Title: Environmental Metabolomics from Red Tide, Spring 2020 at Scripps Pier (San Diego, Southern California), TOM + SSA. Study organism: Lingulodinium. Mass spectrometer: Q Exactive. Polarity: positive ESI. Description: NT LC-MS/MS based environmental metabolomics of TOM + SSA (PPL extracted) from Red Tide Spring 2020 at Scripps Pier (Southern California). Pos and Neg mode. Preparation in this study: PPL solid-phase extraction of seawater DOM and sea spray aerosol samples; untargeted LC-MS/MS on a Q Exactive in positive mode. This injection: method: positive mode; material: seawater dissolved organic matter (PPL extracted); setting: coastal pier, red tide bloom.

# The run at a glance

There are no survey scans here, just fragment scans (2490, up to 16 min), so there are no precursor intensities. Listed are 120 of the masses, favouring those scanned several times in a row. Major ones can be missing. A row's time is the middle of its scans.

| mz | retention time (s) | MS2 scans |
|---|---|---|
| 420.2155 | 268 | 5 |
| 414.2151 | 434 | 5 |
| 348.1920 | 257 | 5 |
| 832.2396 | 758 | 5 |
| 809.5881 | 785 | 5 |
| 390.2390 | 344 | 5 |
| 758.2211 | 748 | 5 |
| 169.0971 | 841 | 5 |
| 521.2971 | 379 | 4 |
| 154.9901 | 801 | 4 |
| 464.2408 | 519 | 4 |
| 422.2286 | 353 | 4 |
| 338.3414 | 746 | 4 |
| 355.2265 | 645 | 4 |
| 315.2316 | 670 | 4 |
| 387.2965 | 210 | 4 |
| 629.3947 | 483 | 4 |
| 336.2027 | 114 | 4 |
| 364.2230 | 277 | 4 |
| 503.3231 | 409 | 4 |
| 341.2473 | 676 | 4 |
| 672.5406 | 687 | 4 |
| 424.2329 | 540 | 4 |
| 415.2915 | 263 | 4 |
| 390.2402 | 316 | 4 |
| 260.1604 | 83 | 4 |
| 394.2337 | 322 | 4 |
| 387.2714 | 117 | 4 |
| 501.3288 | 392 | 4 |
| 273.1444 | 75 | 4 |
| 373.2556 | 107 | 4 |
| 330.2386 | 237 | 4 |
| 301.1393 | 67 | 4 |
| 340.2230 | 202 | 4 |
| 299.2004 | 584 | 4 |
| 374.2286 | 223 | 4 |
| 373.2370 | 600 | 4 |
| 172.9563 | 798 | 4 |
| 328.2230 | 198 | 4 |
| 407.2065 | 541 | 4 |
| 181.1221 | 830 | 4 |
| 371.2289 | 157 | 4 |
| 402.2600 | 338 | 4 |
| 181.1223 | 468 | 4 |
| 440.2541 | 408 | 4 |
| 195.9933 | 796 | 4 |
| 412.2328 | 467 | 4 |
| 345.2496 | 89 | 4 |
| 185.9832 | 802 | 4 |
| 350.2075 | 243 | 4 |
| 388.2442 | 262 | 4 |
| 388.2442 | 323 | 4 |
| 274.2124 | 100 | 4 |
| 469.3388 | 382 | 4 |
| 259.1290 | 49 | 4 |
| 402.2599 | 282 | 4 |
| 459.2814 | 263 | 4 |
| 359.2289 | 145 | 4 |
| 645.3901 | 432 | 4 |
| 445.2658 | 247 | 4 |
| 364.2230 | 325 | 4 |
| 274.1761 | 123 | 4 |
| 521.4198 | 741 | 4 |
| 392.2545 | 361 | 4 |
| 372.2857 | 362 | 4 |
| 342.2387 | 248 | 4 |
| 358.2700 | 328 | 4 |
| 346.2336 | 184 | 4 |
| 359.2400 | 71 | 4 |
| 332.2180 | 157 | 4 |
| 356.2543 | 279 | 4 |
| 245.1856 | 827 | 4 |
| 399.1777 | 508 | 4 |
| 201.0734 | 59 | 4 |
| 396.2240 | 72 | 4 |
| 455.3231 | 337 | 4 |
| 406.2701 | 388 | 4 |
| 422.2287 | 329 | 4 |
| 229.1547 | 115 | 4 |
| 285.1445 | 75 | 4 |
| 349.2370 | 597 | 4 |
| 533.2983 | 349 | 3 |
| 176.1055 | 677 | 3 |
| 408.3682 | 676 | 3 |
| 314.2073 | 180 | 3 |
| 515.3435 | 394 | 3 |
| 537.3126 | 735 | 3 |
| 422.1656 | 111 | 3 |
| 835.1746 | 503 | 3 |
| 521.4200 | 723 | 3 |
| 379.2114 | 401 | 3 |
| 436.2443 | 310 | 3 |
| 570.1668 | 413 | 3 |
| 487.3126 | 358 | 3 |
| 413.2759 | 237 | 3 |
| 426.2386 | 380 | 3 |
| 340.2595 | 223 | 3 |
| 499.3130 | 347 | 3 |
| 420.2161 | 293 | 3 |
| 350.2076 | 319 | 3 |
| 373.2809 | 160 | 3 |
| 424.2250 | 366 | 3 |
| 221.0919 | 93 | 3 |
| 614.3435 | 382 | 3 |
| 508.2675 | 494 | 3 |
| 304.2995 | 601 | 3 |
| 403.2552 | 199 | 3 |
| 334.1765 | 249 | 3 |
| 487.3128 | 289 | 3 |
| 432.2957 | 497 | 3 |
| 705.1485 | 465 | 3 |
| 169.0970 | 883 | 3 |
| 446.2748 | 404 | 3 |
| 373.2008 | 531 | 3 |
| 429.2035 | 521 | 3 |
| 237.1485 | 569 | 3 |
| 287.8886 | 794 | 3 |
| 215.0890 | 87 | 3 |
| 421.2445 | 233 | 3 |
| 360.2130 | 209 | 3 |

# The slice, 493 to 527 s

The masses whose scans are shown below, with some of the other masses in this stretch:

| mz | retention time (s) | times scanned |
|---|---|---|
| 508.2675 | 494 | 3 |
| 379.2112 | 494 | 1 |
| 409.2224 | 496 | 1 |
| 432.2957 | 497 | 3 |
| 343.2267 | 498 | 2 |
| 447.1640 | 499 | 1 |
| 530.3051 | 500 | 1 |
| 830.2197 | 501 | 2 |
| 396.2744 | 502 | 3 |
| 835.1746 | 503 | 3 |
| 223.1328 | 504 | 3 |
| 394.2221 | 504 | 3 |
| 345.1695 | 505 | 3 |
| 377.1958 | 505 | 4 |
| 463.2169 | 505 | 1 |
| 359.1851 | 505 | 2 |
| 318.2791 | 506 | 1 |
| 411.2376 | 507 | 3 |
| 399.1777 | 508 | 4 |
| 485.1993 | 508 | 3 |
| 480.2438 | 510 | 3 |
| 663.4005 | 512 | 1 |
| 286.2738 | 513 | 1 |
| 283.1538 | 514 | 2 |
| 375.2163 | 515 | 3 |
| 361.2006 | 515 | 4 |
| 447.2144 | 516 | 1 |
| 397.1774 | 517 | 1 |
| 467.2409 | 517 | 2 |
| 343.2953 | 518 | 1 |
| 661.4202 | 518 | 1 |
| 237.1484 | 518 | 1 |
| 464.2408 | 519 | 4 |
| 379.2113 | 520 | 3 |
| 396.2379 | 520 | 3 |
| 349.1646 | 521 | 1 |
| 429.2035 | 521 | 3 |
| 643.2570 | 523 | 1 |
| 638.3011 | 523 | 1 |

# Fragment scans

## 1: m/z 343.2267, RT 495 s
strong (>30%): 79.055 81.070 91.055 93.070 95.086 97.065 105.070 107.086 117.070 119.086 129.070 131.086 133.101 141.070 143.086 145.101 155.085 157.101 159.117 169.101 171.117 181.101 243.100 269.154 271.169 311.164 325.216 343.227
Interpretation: Composition C22H31O3+; not identified further.
Fragment ions: 343.227 C22H31O3+ (precursor) | 271.169 C18H23O2+ (loss of C4H8O) | 269.154 C18H21O2+ (loss of C4H10O) | 181.101 C14H13+ | 171.117 C13H15+ | 169.101 C13H13+ | 159.117 C12H15+ | 157.101 C12H13+ | 155.085 C12H11+ | 145.101 C11H13+ | 143.086 C11H11+ | 141.070 C11H9+ | 133.101 C10H13+ | 131.086 C10H11+ | 129.070 C10H9+ | 119.086 C9H11+ | 117.070 C9H9+ | 107.086 C8H11+ | 105.070 C8H9+ | 97.065 C6H9O+ | 95.086 C7H11+ | 93.070 C7H9+ | 91.055 C7H7+ | 81.070 C6H9+ | 79.055 C6H7+

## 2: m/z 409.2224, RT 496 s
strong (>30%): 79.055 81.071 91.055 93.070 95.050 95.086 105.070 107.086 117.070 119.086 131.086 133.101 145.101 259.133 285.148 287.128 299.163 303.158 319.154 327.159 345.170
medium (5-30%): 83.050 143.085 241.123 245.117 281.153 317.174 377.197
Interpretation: Ion formula probably C22H33O7+. This scan alone may not settle the call.
Fragment ions: 377.197 C21H29O6+ (loss of CH4O) | 345.170 C20H25O5+ | 327.159 C20H23O4+ | 319.154 C18H23O5+ (loss of C4H10O2) | 281.153 C19H21O2+ | 259.133 C16H19O3+ | 245.117 C15H17O3+ | 145.101 C11H13+ | 143.085 C11H11+ | 133.101 C10H13+ | 131.086 C10H11+ | 119.086 C9H11+ | 117.070 C9H9+ | 107.086 C8H11+ | 105.070 C8H9+ | 95.086 C7H11+ | 95.050 C6H7O+ | 93.070 C7H9+ | 91.055 C7H7+ | 83.050 C5H7O+ | 81.071 C6H9+ | 79.055 C6H7+

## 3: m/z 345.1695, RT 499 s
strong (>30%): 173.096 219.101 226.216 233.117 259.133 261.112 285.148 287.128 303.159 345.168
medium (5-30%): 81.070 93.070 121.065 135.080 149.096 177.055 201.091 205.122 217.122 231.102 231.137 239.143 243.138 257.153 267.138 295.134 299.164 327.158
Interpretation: Composition C20H25O5+; not identified further.
Fragment ions: 345.168 C20H25O5+ (precursor) | 303.159 C18H23O4+ (loss of C2H2O) | 299.164 C19H23O3+ (loss of CH2O2) | 295.134 C19H19O3+ | 287.128 C17H19O4+ (loss of C3H6O) | 285.148 C18H21O3+ (loss of C2H4O2) | 267.138 C18H19O2+ (loss of C2H6O3) | 261.112 C15H17O4+ (loss of C5H8O) | 259.133 C16H19O3+ (loss of C4H6O2) | 257.153 C17H21O2+ (loss of C3H4O3) | 243.138 C16H19O2+ | 239.143 C17H19O+ | 233.117 C14H17O3+ | 231.102 C14H15O3+ | 219.101 C13H15O3+ | 217.122 C14H17O2+ | 205.122 C13H17O2+ | 201.091 C13H13O2+ | 177.055 C10H9O3+ | 173.096 C12H13O+ | 149.096 C10H13O+ | 135.080 C9H11O+ | 121.065 C8H9O+ | 93.070 C7H9+ | 81.070 C6H9+

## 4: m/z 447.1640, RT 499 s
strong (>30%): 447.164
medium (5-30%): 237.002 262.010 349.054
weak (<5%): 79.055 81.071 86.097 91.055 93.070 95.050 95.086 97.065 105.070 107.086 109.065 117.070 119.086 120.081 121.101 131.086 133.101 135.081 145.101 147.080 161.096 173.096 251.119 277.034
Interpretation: Fragments with one fitting formula: 145.101 C11H13+, 135.081 C9H11O+, 133.101 C10H13+, 131.086 C10H11+, 121.101 C9H13+, 119.086 C9H11+, 117.070 C9H9+, 109.065 C7H9O+, 107.086 C8H11+, 105.070 C8H9+, 97.065 C6H9O+, 95.086 C7H11+, 95.050 C6H7O+, 93.070 C7H9+, 91.055 C7H7+, 86.097 C5H12N+, 81.071 C6H9+, 79.055 C6H7+. Formula: undetermined. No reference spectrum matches.

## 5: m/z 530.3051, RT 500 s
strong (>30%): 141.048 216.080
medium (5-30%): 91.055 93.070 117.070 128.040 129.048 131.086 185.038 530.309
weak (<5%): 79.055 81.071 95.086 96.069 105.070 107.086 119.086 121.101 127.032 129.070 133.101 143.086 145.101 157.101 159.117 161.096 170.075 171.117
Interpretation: Fragments with one fitting formula: 131.086 C10H11+, 117.070 C9H9+, 93.070 C7H9+, 91.055 C7H7+. Formula: undetermined. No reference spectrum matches.

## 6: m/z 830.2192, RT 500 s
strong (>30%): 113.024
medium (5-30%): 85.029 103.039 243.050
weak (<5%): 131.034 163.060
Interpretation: Fragments with one fitting formula: 113.024 C5H5O3+, 103.039 C4H7O3+, 85.029 C4H5O2+. Formula: undetermined. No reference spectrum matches.

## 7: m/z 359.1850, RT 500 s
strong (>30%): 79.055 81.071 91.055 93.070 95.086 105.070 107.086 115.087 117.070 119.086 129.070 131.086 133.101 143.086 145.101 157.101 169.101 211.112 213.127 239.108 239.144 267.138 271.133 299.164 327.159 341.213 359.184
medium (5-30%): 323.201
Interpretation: Composition C21H27O5+; not identified further.
Candidates for C21H26O5 [M+H]+, with the chance of each: C=C1CC23CC1CCC2C1=CCC(=O)C(C)(C(=O)OC)C1C3C(=O)OC 0.29 | COC(=O)C1c2cc(C(C)=O)ccc2C2(C)CCCC(C)(C(=O)OC)C12 0.04 | other 0.67
Fragment ions: 359.184 C21H27O5+ (precursor) | 327.159 C20H23O4+ (loss of CH4O) | 299.164 C19H23O3+ (loss of C2H4O2) | 271.133 C17H19O3+ (loss of C4H8O2) | 267.138 C18H19O2+ (loss of C3H8O3) | 239.144 C17H19O+ | 239.108 C16H15O2+ | 213.127 C15H17O+ | 211.112 C15H15O+ | 169.101 C13H13+ | 157.101 C12H13+ | 145.101 C11H13+ | 143.086 C11H11+ | 133.101 C10H13+ | 131.086 C10H11+ | 129.070 C10H9+ | 119.086 C9H11+ | 117.070 C9H9+ | 107.086 C8H11+ | 105.070 C8H9+ | 95.086 C7H11+ | 93.070 C7H9+ | 91.055 C7H7+ | 81.071 C6H9+ | 79.055 C6H7+

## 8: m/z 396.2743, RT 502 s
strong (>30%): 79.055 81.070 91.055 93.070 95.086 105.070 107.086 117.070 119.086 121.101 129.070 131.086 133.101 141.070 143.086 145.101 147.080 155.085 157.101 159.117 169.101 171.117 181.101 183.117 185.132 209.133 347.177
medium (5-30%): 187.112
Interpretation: Composition C22H38NO5+; not identified further.
Fragment ions: 209.133 C16H17+ | 187.112 C13H15O+ | 185.132 C14H17+ | 183.117 C14H15+ | 181.101 C14H13+ | 171.117 C13H15+ | 169.101 C13H13+ | 159.117 C12H15+ | 157.101 C12H13+ | 155.085 C12H11+ | 147.080 C10H11O+ | 145.101 C11H13+ | 143.086 C11H11+ | 141.070 C11H9+ | 133.101 C10H13+ | 131.086 C10H11+ | 129.070 C10H9+ | 121.101 C9H13+ | 119.086 C9H11+ | 117.070 C9H9+ | 107.086 C8H11+ | 105.070 C8H9+ | 95.086 C7H11+ | 93.070 C7H9+ | 91.055 C7H7+ | 81.070 C6H9+ | 79.055 C6H7+

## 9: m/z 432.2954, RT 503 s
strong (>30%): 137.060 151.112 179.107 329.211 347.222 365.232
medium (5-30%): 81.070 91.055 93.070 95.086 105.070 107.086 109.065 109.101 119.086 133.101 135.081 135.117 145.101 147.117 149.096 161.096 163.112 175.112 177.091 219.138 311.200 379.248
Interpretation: Composition C22H42NO7+; not identified further.
Fragment ions: 379.248 C22H35O5+ (loss of 2 H2O + NH3) | 365.232 C21H33O5+ | 347.222 C21H31O4+ | 329.211 C21H29O3+ | 219.138 C14H19O2+ | 179.107 C11H15O2+ | 177.091 C11H13O2+ | 175.112 C12H15O+ | 163.112 C11H15O+ | 161.096 C11H13O+ | 151.112 C10H15O+ | 149.096 C10H13O+ | 147.117 C11H15+ | 145.101 C11H13+ | 137.060 C8H9O2+ | 135.117 C10H15+ | 135.081 C9H11O+ | 133.101 C10H13+ | 119.086 C9H11+ | 109.101 C8H13+ | 109.065 C7H9O+ | 107.086 C8H11+ | 105.070 C8H9+ | 95.086 C7H11+ | 93.070 C7H9+ | 91.055 C7H7+ | 81.070 C6H9+

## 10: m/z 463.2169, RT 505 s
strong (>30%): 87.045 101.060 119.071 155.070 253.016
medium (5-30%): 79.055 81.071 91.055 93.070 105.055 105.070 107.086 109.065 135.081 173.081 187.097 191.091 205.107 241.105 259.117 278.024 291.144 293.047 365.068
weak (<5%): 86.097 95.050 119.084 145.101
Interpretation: Ion C21H35O11+, likely [M+H]+ of C21H34O11; structure open.
Fragment ions: 291.144 C13H23O7+ | 205.107 C9H17O5+ | 191.091 C8H15O5+ | 187.097 C9H15O4+ | 173.081 C8H13O4+ | 155.070 C8H11O3+ | 145.101 C11H13+ | 135.081 C9H11O+ | 119.071 C5H11O3+ | 109.065 C7H9O+ | 107.086 C8H11+ | 105.070 C8H9+ | 105.055 C4H9O3+ | 101.060 C5H9O2+ | 95.050 C6H7O+ | 93.070 C7H9+ | 91.055 C7H7+ | 87.045 C4H7O2+ | 81.071 C6H9+ | 79.055 C6H7+

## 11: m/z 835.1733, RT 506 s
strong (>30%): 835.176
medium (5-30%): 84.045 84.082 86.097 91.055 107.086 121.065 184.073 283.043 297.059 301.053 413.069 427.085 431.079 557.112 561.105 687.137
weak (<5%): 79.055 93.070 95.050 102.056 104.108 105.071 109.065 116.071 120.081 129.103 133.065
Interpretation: Fragments with one fitting formula: 129.103 C6H13N2O+, 121.065 C8H9O+, 116.071 C5H10NO2+, 109.065 C7H9O+, 107.086 C8H11+, 104.108 C5H14NO+, 93.070 C7H9+. Formula: undetermined. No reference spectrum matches.

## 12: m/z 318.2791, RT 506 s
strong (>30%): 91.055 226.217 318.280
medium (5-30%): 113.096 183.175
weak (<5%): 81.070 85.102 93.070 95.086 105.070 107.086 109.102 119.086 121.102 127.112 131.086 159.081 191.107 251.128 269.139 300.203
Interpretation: Ion C21H36NO+, likely [M]+ of C21H36NO; structure open.
Candidates for C21H36NO [M]+, with the chance of each: CCCCCCC(=O)CCCCC[N+](C)(C)Cc1ccccc1 (in silico) 0.18 | other 0.82
Fragment ions: 318.280 C21H36NO+ (precursor) | 226.217 C14H28NO+ (loss of C7H8) | 183.175 C12H23O+ | 127.112 C8H15O+ | 113.096 C7H13O+ | 95.086 C7H11+ | 91.055 C7H7+ | 85.102 C6H13+

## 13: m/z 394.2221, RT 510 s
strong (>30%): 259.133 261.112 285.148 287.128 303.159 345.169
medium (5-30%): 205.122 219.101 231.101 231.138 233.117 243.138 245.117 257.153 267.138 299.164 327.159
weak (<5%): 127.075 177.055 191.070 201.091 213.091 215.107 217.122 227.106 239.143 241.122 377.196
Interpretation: Ion C21H32NO6+, likely [M+NH4]+ of C21H28O6; structure open.
Fragment ions: 345.169 C20H25O5+ | 327.159 C20H23O4+ | 303.159 C18H23O4+ (loss of C3H9NO2) | 285.148 C18H21O3+ | 267.138 C18H19O2+ | 261.112 C15H17O4+ | 259.133 C16H19O3+ | 257.153 C17H21O2+ | 245.117 C15H17O3+ | 243.138 C16H19O2+ | 233.117 C14H17O3+ | 231.138 C15H19O2+ | 231.101 C14H15O3+ | 219.101 C13H15O3+ | 213.091 C14H13O2+ | 205.122 C13H17O2+ | 191.070 C11H11O3+ | 127.075 C7H11O2+

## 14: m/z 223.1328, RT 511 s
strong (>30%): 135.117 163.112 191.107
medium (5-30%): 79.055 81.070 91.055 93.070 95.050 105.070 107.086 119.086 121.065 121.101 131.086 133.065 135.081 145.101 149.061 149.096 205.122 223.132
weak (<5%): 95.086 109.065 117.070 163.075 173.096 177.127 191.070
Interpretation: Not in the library, but it fragments like a known compound (CCC1CC2C(=O)CCC2C(C(=O)N=C(C(=O)O)C(C)CC)C1) offset by -99.0684 = -C5H9NO. That gives C13H18O3 ([M+H]+). The scaffold is a hypothesis.
Fragment ions: 223.132 C13H19O3+ (precursor) | 205.122 C13H17O2+ (loss of H2O) | 191.107 C12H15O2+ (loss of CH4O) | 177.127 C12H17O+ (loss of CH2O2) | 173.096 C12H13O+ | 163.112 C11H15O+ (loss of C2H4O2) | 145.101 C11H13+ (loss of C2H6O3) | 135.117 C10H15+ (loss of C3H4O3) | 135.081 C9H11O+ (loss of C4H8O2) | 133.065 C9H9O+ (loss of C4H10O2) | 121.101 C9H13+ | 121.065 C8H9O+ | 119.086 C9H11+ | 117.070 C9H9+ | 109.065 C7H9O+ | 107.086 C8H11+ | 105.070 C8H9+ | 95.086 C7H11+ | 95.050 C6H7O+ | 93.070 C7H9+ | 91.055 C7H7+ | 81.070 C6H9+ | 79.055 C6H7+

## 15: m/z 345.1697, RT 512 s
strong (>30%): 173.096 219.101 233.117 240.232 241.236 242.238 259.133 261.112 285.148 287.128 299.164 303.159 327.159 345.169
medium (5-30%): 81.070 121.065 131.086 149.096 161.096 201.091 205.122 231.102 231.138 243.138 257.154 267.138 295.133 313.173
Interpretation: Composition C20H25O5+; not identified further.
Fragment ions: 345.169 C20H25O5+ (precursor) | 327.159 C20H23O4+ (loss of H2O) | 303.159 C18H23O4+ (loss of C2H2O) | 299.164 C19H23O3+ (loss of CH2O2) | 295.133 C19H19O3+ | 287.128 C17H19O4+ (loss of C3H6O) | 285.148 C18H21O3+ (loss of C2H4O2) | 267.138 C18H19O2+ (loss of C2H6O3) | 261.112 C15H17O4+ (loss of C5H8O) | 259.133 C16H19O3+ (loss of C4H6O2) | 257.154 C17H21O2+ (loss of C3H4O3) | 243.138 C16H19O2+ | 233.117 C14H17O3+ | 231.138 C15H19O2+ | 231.102 C14H15O3+ | 219.101 C13H15O3+ | 205.122 C13H17O2+ | 201.091 C13H13O2+ | 173.096 C12H13O+ | 161.096 C11H13O+ | 149.096 C10H13O+ | 131.086 C10H11+ | 121.065 C8H9O+ | 81.070 C6H9+

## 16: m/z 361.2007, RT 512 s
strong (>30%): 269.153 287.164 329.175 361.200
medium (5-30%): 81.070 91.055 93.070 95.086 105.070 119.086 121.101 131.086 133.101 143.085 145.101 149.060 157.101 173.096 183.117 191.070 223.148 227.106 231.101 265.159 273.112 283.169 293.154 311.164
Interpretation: Composition C21H29O5+; not identified further.
Fragment ions: 361.200 C21H29O5+ (precursor) | 329.175 C20H25O4+ (loss of CH4O) | 311.164 C20H23O3+ | 293.154 C20H21O2+ | 287.164 C18H23O3+ (loss of C3H6O2) | 283.169 C19H23O2+ (loss of C2H6O3) | 273.112 C16H17O4+ (loss of C5H12O) | 269.153 C18H21O2+ (loss of C3H8O3) | 265.159 C19H21O+ | 231.101 C14H15O3+ | 227.106 C15H15O2+ | 223.148 C17H19+ | 191.070 C11H11O3+ | 183.117 C14H15+ | 173.096 C12H13O+ | 157.101 C12H13+ | 149.060 C9H9O2+ | 145.101 C11H13+ | 143.085 C11H11+ | 133.101 C10H13+ | 131.086 C10H11+ | 121.101 C9H13+ | 119.086 C9H11+ | 105.070 C8H9+ | 95.086 C7H11+ | 93.070 C7H9+ | 91.055 C7H7+ | 81.070 C6H9+

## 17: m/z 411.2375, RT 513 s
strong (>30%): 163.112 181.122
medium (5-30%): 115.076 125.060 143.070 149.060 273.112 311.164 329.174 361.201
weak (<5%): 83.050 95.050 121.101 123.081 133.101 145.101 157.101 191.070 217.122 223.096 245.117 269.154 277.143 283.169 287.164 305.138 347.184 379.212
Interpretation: Ion C22H35O7+, likely [M+H]+ of C22H34O7; structure open.
Fragment ions: 361.201 C21H29O5+ | 311.164 C20H23O3+ | 181.122 C11H17O2+ | 163.112 C11H15O+ | 157.101 C12H13+ | 149.060 C9H9O2+ | 143.070 C7H11O3+ | 125.060 C7H9O2+ | 115.076 C6H11O2+ | 83.050 C5H7O+

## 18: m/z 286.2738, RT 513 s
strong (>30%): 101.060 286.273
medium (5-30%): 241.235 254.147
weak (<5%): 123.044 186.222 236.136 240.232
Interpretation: Composition C17H36NO2+; not identified further.
Fragment ions: 286.273 C17H36NO2+ (precursor) | 186.222 C12H28N+ | 101.060 C5H9O2+

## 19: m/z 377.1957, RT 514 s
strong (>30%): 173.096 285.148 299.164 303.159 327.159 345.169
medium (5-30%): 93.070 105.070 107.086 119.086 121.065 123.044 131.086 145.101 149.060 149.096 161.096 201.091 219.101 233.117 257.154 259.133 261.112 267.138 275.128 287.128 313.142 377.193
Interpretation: Ion C21H29O6+, likely [M+H]+ of C21H28O6; structure open.
Fragment ions: 377.193 C21H29O6+ (precursor) | 327.159 C20H23O4+ | 303.159 C18H23O4+ (loss of C3H6O2) | 299.164 C19H23O3+ (loss of C2H6O3) | 287.128 C17H19O4+ (loss of C4H10O2) | 285.148 C18H21O3+ (loss of C3H8O3) | 275.128 C16H19O4+ | 267.138 C18H19O2+ | 261.112 C15H17O4+ | 259.133 C16H19O3+ | 257.154 C17H21O2+ | 233.117 C14H17O3+ | 219.101 C13H15O3+ | 201.091 C13H13O2+ | 173.096 C12H13O+ | 161.096 C11H13O+ | 149.096 C10H13O+ | 149.060 C9H9O2+ | 145.101 C11H13+ | 131.086 C10H11+ | 123.044 C7H7O2+ | 121.065 C8H9O+ | 119.086 C9H11+ | 107.086 C8H11+ | 105.070 C8H9+ | 93.070 C7H9+

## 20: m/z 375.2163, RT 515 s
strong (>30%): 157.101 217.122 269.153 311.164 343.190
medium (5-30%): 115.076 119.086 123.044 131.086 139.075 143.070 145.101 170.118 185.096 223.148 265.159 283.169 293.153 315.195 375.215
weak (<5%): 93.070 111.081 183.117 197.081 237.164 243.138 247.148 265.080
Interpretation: Composition C22H31O5+; not identified further.
Fragment ions: 375.215 C22H31O5+ (precursor) | 343.190 C21H27O4+ (loss of CH4O) | 311.164 C20H23O3+ | 293.153 C20H21O2+ | 269.153 C18H21O2+ | 265.159 C19H21O+ | 247.148 C19H19+ | 243.138 C16H19O2+ | 237.164 C18H21+ | 223.148 C17H19+ | 217.122 C14H17O2+ | 197.081 C10H13O4+ | 185.096 C13H13O+ | 183.117 C14H15+ | 157.101 C12H13+ | 145.101 C11H13+ | 143.070 C7H11O3+ | 139.075 C8H11O2+ | 131.086 C10H11+ | 123.044 C7H7O2+ | 119.086 C9H11+ | 115.076 C6H11O2+ | 111.081 C7H11O+ | 93.070 C7H9+

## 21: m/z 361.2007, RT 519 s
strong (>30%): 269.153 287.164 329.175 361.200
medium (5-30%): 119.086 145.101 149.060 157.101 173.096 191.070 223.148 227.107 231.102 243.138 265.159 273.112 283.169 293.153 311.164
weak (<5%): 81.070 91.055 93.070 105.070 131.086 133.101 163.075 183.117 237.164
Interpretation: Composition C21H29O5+; not identified further.
Fragment ions: 361.200 C21H29O5+ (precursor) | 329.175 C20H25O4+ (loss of CH4O) | 311.164 C20H23O3+ | 293.153 C20H21O2+ | 287.164 C18H23O3+ (loss of C3H6O2) | 283.169 C19H23O2+ (loss of C2H6O3) | 273.112 C16H17O4+ (loss of C5H12O) | 269.153 C18H21O2+ (loss of C3H8O3) | 265.159 C19H21O+ | 243.138 C16H19O2+ | 237.164 C18H21+ | 231.102 C14H15O3+ | 227.107 C15H15O2+ | 223.148 C17H19+ | 191.070 C11H11O3+ | 183.117 C14H15+ | 173.096 C12H13O+ | 163.075 C10H11O2+ | 157.101 C12H13+ | 149.060 C9H9O2+ | 145.101 C11H13+ | 133.101 C10H13+ | 131.086 C10H11+ | 119.086 C9H11+ | 105.070 C8H9+ | 93.070 C7H9+ | 81.070 C6H9+

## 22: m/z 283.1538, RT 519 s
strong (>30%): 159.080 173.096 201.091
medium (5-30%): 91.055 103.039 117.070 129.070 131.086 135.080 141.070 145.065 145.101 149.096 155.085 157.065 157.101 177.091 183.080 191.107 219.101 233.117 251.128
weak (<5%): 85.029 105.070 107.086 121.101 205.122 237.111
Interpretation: Ion C15H23O5+, likely [M+H]+ of C15H22O5; structure open.
Fragment ions: 251.128 C14H19O4+ (loss of CH4O) | 233.117 C14H17O3+ | 219.101 C13H15O3+ | 205.122 C13H17O2+ (loss of C2H6O3) | 201.091 C13H13O2+ | 191.107 C12H15O2+ (loss of C3H8O3) | 183.080 C13H11O+ | 177.091 C11H13O2+ | 173.096 C12H13O+ | 157.101 C12H13+ | 155.085 C12H11+ | 149.096 C10H13O+ | 145.101 C11H13+ | 145.065 C10H9O+ | 141.070 C11H9+ | 135.080 C9H11O+ | 131.086 C10H11+ | 129.070 C10H9+ | 121.101 C9H13+ | 117.070 C9H9+ | 107.086 C8H11+ | 105.070 C8H9+ | 103.039 C4H7O3+ | 91.055 C7H7+ | 85.029 C4H5O2+

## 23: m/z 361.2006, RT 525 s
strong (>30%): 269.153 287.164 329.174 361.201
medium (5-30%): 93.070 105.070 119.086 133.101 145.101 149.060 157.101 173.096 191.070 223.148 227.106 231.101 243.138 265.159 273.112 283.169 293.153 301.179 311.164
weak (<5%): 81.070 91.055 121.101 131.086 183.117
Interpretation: Composition C21H29O5+; not identified further.
Fragment ions: 361.201 C21H29O5+ (precursor) | 329.174 C20H25O4+ (loss of CH4O) | 293.153 C20H21O2+ | 287.164 C18H23O3+ (loss of C3H6O2) | 273.112 C16H17O4+ (loss of C5H12O) | 269.153 C18H21O2+ (loss of C3H8O3) | 265.159 C19H21O+ | 243.138 C16H19O2+ | 231.101 C14H15O3+ | 227.106 C15H15O2+ | 223.148 C17H19+ | 191.070 C11H11O3+ | 183.117 C14H15+ | 173.096 C12H13O+ | 157.101 C12H13+ | 149.060 C9H9O2+ | 145.101 C11H13+ | 133.101 C10H13+ | 131.086 C10H11+ | 121.101 C9H13+ | 119.086 C9H11+ | 105.070 C8H9+ | 93.070 C7H9+ | 91.055 C7H7+ | 81.070 C6H9+

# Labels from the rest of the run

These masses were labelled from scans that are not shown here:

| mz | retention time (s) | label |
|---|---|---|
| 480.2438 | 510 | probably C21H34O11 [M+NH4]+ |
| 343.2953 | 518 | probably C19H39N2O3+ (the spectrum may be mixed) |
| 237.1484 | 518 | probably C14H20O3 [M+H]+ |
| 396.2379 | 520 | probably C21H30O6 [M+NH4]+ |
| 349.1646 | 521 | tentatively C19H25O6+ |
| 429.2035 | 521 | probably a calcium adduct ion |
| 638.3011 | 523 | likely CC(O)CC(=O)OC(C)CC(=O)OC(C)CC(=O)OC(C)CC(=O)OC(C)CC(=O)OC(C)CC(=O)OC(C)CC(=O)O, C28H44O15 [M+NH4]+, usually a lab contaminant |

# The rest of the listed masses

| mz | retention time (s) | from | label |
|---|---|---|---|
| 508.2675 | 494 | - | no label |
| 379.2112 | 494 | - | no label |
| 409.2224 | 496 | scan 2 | tentatively C22H33O7+ |
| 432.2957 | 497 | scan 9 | C22H42NO7+ |
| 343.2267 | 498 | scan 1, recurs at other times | C22H31O3+ (perhaps background, or a peak's tail) |
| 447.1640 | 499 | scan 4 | no label |
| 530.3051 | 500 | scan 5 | no label |
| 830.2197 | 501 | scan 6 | no label |
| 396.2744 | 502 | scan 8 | C22H38NO5+ |
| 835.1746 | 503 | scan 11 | no label |
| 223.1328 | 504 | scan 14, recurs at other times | probably C13H18O3 [M+H]+ (perhaps background, or a peak's tail) |
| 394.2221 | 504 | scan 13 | probably C21H28O6 [M+NH4]+ |
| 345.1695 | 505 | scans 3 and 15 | C20H25O5+ |
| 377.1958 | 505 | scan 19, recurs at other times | probably C21H28O6 [M+H]+ (perhaps background, or a peak's tail) |
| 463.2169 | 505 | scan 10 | probably C21H34O11 [M+H]+ |
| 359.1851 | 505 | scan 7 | C21H27O5+ |
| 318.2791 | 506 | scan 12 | probably C21H36NO [M]+ |
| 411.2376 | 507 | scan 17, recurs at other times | probably C22H34O7 [M+H]+ (perhaps background, or a peak's tail) |
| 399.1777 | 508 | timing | probably [M+Na]+ of the molecule that gives 394.2221 (C21H28O6) |
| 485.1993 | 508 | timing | probably [M+Na]+ of the molecule that gives 463.2169 (C21H34O11) |
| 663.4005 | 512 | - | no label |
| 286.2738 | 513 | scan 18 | C17H36NO2+ |
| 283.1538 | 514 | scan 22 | probably C15H22O5 [M+H]+ |
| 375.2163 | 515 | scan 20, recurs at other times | C22H31O5+ (perhaps background, or a peak's tail) |
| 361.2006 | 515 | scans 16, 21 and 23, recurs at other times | C21H29O5+ (perhaps background, or a peak's tail) |
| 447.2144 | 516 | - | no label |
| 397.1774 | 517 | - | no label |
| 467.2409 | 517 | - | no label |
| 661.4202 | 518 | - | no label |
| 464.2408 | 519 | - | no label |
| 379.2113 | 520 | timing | probably [M+H]+ of the molecule that gives 396.2379 (C21H30O6) |
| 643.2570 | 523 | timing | probably [M+Na]+ of the molecule that gives 638.3011 (C28H44O15), usually a lab contaminant |

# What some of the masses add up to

- At 504 s, 2 masses probably come from one molecule, C21H28O6: 394.2221 [M+NH4]+ and 399.1777 [M+Na]+.
- At 505 s, 2 masses probably come from one molecule, C21H34O11: 463.2169 [M+H]+ and 485.1993 [M+Na]+.
- At 520 s, 2 masses probably come from one molecule, C21H30O6: 396.2379 [M+NH4]+ and 379.2113 [M+H]+.
- At 523 s, 2 masses probably come from one molecule, likely CC(O)CC(=O)OC(C)CC(=O)OC(C)CC(=O)OC(C)CC(=O)OC(C)CC(=O)OC(C)CC(=O)OC(C)CC(=O)O (C28H44O15), usually a lab contaminant: 638.3011 [M+NH4]+ and 643.2570 [M+Na]+.